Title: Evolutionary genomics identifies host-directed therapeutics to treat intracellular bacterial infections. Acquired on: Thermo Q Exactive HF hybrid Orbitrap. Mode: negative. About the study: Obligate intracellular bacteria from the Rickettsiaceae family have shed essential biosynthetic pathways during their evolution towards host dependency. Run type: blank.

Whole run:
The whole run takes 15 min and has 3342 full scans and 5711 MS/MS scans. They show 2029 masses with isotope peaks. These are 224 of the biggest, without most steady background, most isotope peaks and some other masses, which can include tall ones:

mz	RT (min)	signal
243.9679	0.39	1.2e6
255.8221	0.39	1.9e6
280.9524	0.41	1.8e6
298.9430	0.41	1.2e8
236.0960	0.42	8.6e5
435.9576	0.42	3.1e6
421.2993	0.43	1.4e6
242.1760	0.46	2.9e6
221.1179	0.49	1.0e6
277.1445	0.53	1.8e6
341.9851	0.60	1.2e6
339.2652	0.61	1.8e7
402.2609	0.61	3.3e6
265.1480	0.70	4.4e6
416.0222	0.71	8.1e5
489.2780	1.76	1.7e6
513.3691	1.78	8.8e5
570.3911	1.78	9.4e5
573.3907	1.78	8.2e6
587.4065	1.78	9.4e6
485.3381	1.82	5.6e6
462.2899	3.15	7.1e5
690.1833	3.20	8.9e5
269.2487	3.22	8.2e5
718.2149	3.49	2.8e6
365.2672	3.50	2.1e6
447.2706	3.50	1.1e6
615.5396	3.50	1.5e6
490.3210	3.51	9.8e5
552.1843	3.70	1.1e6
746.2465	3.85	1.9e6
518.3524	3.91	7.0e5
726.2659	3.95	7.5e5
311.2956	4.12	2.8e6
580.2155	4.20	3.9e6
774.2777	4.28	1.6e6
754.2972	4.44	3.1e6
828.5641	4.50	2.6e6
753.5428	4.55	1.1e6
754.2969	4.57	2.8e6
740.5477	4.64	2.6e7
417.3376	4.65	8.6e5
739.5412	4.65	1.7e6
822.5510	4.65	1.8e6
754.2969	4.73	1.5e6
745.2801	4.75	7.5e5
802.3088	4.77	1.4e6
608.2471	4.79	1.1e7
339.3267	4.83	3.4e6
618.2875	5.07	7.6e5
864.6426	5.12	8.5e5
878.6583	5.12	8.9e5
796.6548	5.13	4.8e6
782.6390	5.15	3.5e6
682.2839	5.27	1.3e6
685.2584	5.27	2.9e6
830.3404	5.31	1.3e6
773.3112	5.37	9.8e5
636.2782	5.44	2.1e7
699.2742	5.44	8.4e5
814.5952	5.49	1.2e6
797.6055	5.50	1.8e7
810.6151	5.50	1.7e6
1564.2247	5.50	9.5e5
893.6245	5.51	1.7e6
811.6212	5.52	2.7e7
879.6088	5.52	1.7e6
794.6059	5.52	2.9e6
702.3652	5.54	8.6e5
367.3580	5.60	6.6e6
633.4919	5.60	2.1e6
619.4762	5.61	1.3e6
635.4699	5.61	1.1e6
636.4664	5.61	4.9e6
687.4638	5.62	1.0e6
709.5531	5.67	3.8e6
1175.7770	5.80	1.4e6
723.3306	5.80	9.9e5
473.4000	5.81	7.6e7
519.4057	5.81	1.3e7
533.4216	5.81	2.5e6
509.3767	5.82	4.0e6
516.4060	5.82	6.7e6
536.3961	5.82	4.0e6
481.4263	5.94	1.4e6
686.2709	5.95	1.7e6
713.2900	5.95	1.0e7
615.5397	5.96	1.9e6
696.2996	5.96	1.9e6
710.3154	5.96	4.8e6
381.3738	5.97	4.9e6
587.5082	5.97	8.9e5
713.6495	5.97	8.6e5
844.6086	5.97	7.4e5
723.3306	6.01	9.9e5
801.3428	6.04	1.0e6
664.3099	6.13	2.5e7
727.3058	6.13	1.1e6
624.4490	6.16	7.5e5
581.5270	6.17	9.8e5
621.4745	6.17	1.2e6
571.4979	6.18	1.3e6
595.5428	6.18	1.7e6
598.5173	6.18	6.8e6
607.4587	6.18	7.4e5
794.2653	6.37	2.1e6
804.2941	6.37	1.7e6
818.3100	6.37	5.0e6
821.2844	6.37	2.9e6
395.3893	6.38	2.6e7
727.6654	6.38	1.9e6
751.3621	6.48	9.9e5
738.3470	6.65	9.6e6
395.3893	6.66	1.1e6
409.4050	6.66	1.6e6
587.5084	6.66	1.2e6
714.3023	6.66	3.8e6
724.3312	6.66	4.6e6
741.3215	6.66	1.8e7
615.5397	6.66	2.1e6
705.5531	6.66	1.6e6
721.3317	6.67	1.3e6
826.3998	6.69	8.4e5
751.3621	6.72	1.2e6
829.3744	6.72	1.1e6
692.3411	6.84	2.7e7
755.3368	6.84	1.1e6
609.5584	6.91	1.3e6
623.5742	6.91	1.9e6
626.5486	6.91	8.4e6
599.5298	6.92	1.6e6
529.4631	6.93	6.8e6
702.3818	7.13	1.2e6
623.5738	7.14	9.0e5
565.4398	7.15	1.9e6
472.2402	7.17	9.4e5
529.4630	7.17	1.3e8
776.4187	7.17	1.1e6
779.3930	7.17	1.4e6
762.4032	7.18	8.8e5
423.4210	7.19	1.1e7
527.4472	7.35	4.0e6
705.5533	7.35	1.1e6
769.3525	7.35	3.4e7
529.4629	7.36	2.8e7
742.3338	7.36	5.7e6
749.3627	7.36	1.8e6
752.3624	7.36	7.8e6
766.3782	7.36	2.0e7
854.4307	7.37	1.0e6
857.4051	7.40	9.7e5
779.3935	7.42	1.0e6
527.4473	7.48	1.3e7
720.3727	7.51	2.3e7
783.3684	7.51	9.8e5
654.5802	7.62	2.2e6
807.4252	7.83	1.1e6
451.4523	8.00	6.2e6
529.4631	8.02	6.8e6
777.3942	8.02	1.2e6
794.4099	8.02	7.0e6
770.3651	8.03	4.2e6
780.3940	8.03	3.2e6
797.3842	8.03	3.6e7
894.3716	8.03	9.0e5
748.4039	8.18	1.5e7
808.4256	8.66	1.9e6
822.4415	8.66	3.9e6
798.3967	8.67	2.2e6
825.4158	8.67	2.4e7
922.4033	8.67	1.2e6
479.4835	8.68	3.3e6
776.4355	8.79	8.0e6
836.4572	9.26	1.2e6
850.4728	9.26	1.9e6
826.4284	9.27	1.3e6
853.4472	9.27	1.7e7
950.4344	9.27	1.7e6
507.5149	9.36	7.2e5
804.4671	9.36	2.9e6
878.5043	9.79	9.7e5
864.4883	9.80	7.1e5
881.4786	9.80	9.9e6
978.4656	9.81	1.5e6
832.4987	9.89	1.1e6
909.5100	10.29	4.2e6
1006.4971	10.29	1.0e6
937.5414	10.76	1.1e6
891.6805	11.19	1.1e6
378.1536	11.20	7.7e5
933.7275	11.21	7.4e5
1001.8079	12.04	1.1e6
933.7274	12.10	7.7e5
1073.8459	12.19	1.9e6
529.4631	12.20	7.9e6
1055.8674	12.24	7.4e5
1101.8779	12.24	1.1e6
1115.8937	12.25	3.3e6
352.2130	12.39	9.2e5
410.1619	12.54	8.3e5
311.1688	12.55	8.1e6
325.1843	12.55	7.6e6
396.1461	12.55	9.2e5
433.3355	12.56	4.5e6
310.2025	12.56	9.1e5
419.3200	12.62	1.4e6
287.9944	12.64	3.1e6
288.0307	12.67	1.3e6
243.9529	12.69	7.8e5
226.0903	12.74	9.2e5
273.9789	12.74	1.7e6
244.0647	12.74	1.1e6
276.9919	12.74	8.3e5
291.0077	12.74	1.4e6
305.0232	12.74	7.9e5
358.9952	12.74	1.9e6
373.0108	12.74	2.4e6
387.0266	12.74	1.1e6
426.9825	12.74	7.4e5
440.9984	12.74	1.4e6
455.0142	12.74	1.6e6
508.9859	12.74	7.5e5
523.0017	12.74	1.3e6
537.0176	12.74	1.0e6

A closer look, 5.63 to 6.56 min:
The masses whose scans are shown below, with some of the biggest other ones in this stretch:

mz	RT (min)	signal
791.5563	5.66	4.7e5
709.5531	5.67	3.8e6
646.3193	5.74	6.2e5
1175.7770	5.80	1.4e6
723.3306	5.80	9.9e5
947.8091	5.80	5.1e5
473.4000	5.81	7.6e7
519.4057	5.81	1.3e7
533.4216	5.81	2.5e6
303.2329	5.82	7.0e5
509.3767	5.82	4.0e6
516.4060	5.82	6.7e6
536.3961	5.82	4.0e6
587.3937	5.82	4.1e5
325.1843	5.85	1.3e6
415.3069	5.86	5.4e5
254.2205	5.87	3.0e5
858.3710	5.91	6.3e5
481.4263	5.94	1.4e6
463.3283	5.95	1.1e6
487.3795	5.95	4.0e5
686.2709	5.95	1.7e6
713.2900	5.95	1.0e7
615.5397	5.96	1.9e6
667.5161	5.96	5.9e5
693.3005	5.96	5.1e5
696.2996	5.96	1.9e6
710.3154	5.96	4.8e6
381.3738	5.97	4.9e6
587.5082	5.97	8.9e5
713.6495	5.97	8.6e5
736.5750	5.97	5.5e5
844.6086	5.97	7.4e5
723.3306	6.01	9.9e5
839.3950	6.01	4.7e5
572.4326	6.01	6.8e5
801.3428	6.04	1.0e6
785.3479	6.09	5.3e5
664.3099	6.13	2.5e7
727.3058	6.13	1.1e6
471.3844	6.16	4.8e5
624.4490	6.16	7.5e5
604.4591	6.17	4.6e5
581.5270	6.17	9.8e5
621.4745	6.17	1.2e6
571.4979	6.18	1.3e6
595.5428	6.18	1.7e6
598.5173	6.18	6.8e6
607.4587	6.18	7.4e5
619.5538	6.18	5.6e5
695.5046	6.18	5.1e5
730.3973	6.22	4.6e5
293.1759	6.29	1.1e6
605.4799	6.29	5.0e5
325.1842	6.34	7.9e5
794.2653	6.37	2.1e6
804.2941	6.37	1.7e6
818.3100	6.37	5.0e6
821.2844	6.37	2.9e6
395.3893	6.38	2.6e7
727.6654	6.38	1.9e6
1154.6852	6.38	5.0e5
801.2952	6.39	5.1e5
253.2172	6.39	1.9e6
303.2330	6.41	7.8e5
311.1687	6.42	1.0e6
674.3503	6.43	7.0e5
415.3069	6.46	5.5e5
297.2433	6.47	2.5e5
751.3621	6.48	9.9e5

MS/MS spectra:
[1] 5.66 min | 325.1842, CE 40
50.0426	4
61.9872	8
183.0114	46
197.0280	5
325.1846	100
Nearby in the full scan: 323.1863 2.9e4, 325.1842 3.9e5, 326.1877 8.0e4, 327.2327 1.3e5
Best ion formula, uncertain: C18H29O3S-. (p = 0.89). Likely class: Benzene and substituted derivatives.
Annotated peaks: 183.0114 C8H7O3S-; 197.0280 C9H9O3S-; 325.1846 precursor

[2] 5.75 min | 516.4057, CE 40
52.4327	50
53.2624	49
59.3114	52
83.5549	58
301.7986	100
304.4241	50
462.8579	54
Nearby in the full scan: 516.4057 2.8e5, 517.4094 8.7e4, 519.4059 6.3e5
Best ion formula, uncertain: C32H54NO4-. A better scan would help confirm this. Some main peaks are unassigned, so the spectrum may be mixed.

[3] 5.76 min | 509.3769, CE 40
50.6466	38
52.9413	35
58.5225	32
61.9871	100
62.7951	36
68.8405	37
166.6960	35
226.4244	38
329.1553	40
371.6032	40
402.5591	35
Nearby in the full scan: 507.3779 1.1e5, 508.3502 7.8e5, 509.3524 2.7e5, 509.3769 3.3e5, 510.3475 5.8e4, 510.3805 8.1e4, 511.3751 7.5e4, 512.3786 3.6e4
Ion formula C31H54ClO3-; adduct and structure open. This ion alone may not settle the call. Some main peaks are unassigned, so the spectrum may be mixed.

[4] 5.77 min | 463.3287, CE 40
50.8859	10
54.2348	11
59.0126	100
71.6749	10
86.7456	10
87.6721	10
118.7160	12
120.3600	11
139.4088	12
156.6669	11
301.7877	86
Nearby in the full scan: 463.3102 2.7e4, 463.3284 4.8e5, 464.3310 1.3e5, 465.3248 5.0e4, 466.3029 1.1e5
Best ion formula, uncertain: C24H47O8-. A better scan would help confirm this. Some main peaks are unassigned, so the spectrum may be mixed.

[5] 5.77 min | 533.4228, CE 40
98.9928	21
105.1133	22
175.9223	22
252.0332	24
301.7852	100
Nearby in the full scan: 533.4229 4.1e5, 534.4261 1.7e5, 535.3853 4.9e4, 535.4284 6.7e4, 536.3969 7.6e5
Comes out with scan 3, and together they fit one molecule, C31H54O3, as [M+Cl]- there and [M+CH3COO]- here. The ion is then C33H57O5-.

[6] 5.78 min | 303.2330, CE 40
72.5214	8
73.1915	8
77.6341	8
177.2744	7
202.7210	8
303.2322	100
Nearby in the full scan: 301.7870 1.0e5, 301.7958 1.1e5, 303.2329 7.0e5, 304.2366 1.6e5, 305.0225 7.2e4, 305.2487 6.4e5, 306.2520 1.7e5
Best ion formula, uncertain: C20H31O2-. A better scan would help confirm this.

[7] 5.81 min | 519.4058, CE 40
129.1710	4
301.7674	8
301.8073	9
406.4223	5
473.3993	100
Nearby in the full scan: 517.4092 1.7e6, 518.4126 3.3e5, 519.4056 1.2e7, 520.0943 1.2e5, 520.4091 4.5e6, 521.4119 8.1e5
Elutes with scan 3, and the two masses fit one molecule, C31H54O3, as [M+Cl]- there and [M+HCOO]- here. That would make the ion C32H55O5-.
Annotated peaks: 473.3993 C31H53O3-

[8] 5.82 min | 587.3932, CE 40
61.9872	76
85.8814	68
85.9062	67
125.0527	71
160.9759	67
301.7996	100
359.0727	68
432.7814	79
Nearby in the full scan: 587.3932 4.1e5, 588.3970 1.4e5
Elutes with scan 3, and together they fit one molecule, C31H54O3, as [M+Cl]- there and [M+CF3COO]- here. From this scan alone: Ion formula C33H56NaO7-; adduct and structure open. This ion alone may not settle the call. Some main peaks are unassigned, so the spectrum may be mixed.

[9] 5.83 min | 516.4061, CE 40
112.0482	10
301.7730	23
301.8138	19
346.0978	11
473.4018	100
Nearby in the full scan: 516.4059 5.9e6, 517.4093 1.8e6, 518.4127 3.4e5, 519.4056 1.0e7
Best ion formula, uncertain: C32H54NO4-. A better scan would help confirm this. (p = 0.83).
Annotated peaks: 473.4018 C31H53O3-

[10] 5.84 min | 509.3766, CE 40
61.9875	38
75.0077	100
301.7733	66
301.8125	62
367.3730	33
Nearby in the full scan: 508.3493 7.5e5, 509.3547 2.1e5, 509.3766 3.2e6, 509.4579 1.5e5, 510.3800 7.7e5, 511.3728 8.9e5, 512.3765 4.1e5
Ion formula C31H54ClO3-; adduct and structure open. This ion alone may not settle the call. Some main peaks are unassigned, so the spectrum may be mixed.

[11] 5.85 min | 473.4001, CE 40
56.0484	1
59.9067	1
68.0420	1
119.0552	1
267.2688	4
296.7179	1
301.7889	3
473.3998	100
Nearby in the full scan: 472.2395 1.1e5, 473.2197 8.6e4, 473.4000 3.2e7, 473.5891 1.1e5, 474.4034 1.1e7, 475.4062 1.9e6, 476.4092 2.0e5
Comes out with scan 3, and the two masses fit one molecule, C31H54O3, as [M+Cl]- there and [M-H]- here. That would make the ion C31H53O3-.

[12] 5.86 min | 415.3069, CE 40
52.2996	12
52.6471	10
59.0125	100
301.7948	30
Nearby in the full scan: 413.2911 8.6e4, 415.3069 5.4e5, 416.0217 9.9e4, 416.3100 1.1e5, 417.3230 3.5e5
Best ion formula, uncertain: C23H43O6-. A better scan would help confirm this.

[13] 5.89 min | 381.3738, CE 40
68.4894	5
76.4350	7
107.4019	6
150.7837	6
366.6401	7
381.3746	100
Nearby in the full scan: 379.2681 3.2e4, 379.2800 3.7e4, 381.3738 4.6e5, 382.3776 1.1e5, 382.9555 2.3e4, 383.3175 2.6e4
Best ion formula, uncertain: C25H49O2-. A better scan would help confirm this.

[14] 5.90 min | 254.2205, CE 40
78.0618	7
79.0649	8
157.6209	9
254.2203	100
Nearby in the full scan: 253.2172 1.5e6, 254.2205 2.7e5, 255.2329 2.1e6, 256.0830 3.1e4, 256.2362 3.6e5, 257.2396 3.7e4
Best ion formula, uncertain: C16H29O2-. What was isolated is the M+1 isotope of that ion.

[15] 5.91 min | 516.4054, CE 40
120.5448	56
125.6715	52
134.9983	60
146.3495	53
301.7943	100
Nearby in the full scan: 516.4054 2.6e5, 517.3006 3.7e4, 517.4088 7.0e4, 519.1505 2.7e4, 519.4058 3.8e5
Best ion formula, uncertain: C32H54NO4-. A better scan would help confirm this. Some main peaks are unassigned, so the spectrum may be mixed.

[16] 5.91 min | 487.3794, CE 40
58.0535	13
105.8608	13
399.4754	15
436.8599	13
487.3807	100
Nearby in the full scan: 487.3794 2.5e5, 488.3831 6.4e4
Ion formula C31H51O4-; adduct and structure open. A better scan would help confirm this.

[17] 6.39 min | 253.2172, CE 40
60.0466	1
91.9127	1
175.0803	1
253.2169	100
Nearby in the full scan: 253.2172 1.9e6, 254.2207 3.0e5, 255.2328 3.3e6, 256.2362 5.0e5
Best ion formula, uncertain: C16H29O2-.

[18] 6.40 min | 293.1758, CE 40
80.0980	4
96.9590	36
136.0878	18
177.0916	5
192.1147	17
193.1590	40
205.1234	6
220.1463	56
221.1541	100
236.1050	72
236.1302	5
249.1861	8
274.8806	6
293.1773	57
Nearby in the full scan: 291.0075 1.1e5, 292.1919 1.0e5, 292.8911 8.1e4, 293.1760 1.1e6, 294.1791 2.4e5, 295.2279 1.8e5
Formula candidates: C17H25O4- 0.91. If C17H25O4-: assigned ions: 249.1861 C16H25O2-, 221.1541 C14H21O2-, 205.1234 C13H17O2-, 193.1590 C13H21O-, 177.0916 C11H13O2-. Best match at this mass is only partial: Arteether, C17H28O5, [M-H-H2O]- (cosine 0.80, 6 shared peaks).

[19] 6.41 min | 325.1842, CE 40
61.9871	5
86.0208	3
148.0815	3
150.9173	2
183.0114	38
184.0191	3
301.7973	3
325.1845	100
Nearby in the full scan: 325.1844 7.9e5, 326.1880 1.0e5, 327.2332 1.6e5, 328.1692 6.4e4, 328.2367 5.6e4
Ion formula C18H29O3S-; adduct and structure open. (p = 0.92). Likely class: Benzene and substituted derivatives. A better scan would help confirm this.
Annotated peaks: 183.0114 C8H7O3S-; 325.1845 precursor

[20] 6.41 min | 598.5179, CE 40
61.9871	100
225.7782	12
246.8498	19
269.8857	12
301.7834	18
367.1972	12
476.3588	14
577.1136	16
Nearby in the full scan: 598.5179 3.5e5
Reads as inorganic or metal-containing ion. (p = 0.65)

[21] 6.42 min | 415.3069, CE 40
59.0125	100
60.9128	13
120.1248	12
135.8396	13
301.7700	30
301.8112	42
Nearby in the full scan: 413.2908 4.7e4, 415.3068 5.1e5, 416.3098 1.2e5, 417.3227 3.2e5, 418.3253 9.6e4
Best ion formula, uncertain: C23H43O6-. A better scan would help confirm this. Some main peaks are unassigned, so the spectrum may be mixed.

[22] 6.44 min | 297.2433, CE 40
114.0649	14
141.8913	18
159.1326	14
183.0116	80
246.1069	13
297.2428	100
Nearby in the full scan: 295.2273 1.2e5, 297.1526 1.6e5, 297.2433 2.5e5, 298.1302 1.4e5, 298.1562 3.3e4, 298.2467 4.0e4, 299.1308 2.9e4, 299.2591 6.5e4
Best ion formula, uncertain: C18H33O3-.

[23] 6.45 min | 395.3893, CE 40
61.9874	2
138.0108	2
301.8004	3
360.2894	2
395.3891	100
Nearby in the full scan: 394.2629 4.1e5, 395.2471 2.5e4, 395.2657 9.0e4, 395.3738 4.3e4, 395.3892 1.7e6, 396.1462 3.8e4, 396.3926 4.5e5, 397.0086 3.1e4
Best ion formula, uncertain: C26H51O2-. A better scan would help confirm this.

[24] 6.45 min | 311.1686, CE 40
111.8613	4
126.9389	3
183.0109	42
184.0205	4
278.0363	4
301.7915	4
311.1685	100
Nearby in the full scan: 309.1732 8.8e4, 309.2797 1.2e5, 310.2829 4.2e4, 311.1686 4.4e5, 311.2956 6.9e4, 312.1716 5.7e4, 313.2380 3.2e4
Best ion formula, uncertain: C17H27O3S-. A better scan would help confirm this.

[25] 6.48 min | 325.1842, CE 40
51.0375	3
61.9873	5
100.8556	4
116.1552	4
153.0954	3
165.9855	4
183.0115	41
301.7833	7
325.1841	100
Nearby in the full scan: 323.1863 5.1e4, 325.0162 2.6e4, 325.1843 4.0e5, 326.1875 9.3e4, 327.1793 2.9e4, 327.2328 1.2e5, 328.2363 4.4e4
Best ion formula, uncertain: C18H29O3S-. (p = 0.78). Likely class: Benzene and substituted derivatives.
Annotated peaks: 183.0115 C8H7O3S-; 325.1841 precursor

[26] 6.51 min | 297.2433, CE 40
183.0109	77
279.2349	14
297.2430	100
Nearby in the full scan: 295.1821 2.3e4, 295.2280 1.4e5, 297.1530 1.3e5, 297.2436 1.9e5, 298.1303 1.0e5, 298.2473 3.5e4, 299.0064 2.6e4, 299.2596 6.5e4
Best ion formula, uncertain: C18H33O3-. A better scan would help confirm this.

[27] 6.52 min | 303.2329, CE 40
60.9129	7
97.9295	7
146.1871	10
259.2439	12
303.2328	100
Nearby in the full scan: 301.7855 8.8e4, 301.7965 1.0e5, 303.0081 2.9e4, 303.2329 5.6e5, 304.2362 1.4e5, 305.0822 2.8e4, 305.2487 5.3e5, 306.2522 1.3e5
C20H31O2-; most likely C20H32O2 as [M-H]-. No structure assigned.

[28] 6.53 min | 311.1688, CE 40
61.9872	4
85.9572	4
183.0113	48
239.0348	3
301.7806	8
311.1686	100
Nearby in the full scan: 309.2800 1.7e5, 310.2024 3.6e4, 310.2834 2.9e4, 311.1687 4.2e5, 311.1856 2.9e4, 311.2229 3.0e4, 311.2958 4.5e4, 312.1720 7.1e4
Best ion formula, uncertain: C17H27O3S-. (p = 0.64).
Chance of each structure for C17H28O3S [M-H]-: C11-LAS, CCCCCCC(CCCC)c1ccc(S(=O)(=O)O)cc1, p=25%; 4-undecan-3-ylbenzenesulfonic acid, CCCCCCCCC(CC)c1ccc(S(=O)(=O)O)cc1, p=8%; 4-undecylbenzenesulfonic acid, CCCCCCCCCCCc1ccc(S(=O)(=O)O)cc1, p=3%; other, p=64%
Annotated peaks: 183.0113 C8H7O3S-; 311.1686 precursor

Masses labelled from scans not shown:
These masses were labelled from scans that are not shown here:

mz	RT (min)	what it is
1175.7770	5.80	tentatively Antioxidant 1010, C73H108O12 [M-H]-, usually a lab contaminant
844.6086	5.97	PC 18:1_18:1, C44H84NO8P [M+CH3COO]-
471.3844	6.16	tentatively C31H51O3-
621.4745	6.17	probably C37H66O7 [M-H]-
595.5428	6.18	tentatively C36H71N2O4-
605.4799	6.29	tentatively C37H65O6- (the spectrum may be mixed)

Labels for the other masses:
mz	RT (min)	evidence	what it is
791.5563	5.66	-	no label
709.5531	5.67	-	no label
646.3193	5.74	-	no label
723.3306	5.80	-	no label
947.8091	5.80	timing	probably [2M-H]- of the molecule that gives 473.4000 (C31H54O3)
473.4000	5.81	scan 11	probably C31H53O3-, which with 519.4057, 533.4216, 509.3767, 536.3961 and 947.8091 fits [M-H]- of C31H54O3
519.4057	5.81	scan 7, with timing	probably [M+HCOO]- of the molecule that gives 473.4000 (C31H54O3)
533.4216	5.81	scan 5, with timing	probably [M+CH3COO]- of the molecule that gives 473.4000 (C31H54O3)
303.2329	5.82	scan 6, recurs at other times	tentatively C20H31O2- (perhaps background, or a peak's tail)
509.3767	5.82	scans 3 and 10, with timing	probably [M+Cl]- of the molecule that gives 473.4000 (C31H54O3)
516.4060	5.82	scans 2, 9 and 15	tentatively C32H54NO4- (the spectrum may be mixed)
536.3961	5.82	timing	probably [M+NO3]- of the molecule that gives 473.4000 (C31H54O3)
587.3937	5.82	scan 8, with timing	probably C33H56NaO7- (the spectrum may be mixed), though it may just be [M+CF3COO]- of the molecule that gives 473.4000 (C31H54O3)
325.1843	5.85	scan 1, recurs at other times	tentatively C18H29O3S- (perhaps background, or a peak's tail)
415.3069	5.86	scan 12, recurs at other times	tentatively C23H43O6- (perhaps background, or a peak's tail)
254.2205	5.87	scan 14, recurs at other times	perhaps an isotope peak of C16H29O2- (perhaps background, or a peak's tail)
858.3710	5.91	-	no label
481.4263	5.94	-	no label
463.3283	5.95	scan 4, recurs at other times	tentatively C24H47O8- (the spectrum may be mixed) (perhaps background, or a peak's tail)
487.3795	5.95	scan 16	probably C31H51O4-
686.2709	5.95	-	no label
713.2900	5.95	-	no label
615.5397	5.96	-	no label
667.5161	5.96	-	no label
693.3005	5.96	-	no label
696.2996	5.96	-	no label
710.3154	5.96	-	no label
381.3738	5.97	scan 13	tentatively C25H49O2-
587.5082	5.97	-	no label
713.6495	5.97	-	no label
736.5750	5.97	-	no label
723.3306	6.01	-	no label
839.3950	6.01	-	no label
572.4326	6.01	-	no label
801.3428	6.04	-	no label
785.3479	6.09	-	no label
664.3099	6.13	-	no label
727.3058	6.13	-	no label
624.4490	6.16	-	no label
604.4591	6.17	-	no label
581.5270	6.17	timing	probably [M+HCOO]- of the molecule that gives 595.5428 (tentatively C34H68N2O2)
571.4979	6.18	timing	probably [M+Cl]- of the molecule that gives 595.5428 (tentatively C34H68N2O2)
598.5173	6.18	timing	probably [M+NO3]- of the molecule that gives 595.5428 (tentatively C34H68N2O2)
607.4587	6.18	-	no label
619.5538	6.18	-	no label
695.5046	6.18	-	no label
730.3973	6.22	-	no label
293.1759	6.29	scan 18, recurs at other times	no label (perhaps background, or a peak's tail)
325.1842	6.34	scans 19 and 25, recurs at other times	probably C18H29O3S- (perhaps background, or a peak's tail)
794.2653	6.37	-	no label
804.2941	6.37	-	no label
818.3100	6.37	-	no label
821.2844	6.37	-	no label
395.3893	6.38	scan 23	tentatively C26H51O2-
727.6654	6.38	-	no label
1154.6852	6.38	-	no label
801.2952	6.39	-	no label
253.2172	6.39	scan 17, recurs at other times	tentatively C16H29O2- (perhaps background, or a peak's tail)
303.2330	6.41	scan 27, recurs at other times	probably C20H32O2 [M-H]- (perhaps background, or a peak's tail)
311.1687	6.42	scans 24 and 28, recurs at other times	tentatively C17H27O3S- (perhaps background, or a peak's tail)
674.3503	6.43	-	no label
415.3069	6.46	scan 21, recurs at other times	tentatively C23H43O6- (the spectrum may be mixed) (perhaps background, or a peak's tail)
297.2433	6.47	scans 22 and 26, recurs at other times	tentatively C18H33O3- (perhaps background, or a peak's tail)
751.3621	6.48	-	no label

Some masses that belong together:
- At 5.81 min, 6 masses probably come from one molecule, C31H54O3: 473.4000 [M-H]-, 519.4057 [M+HCOO]-, 533.4216 [M+CH3COO]-, 509.3767 [M+Cl]-, 536.3961 [M+NO3]- and 947.8091 [2M-H]-.
- At 6.18 min, 4 masses probably come from one molecule, C34H68N2O2: 595.5428 [M+CH3COO]-, 581.5270 [M+HCOO]-, 571.4979 [M+Cl]- and 598.5173 [M+NO3]-.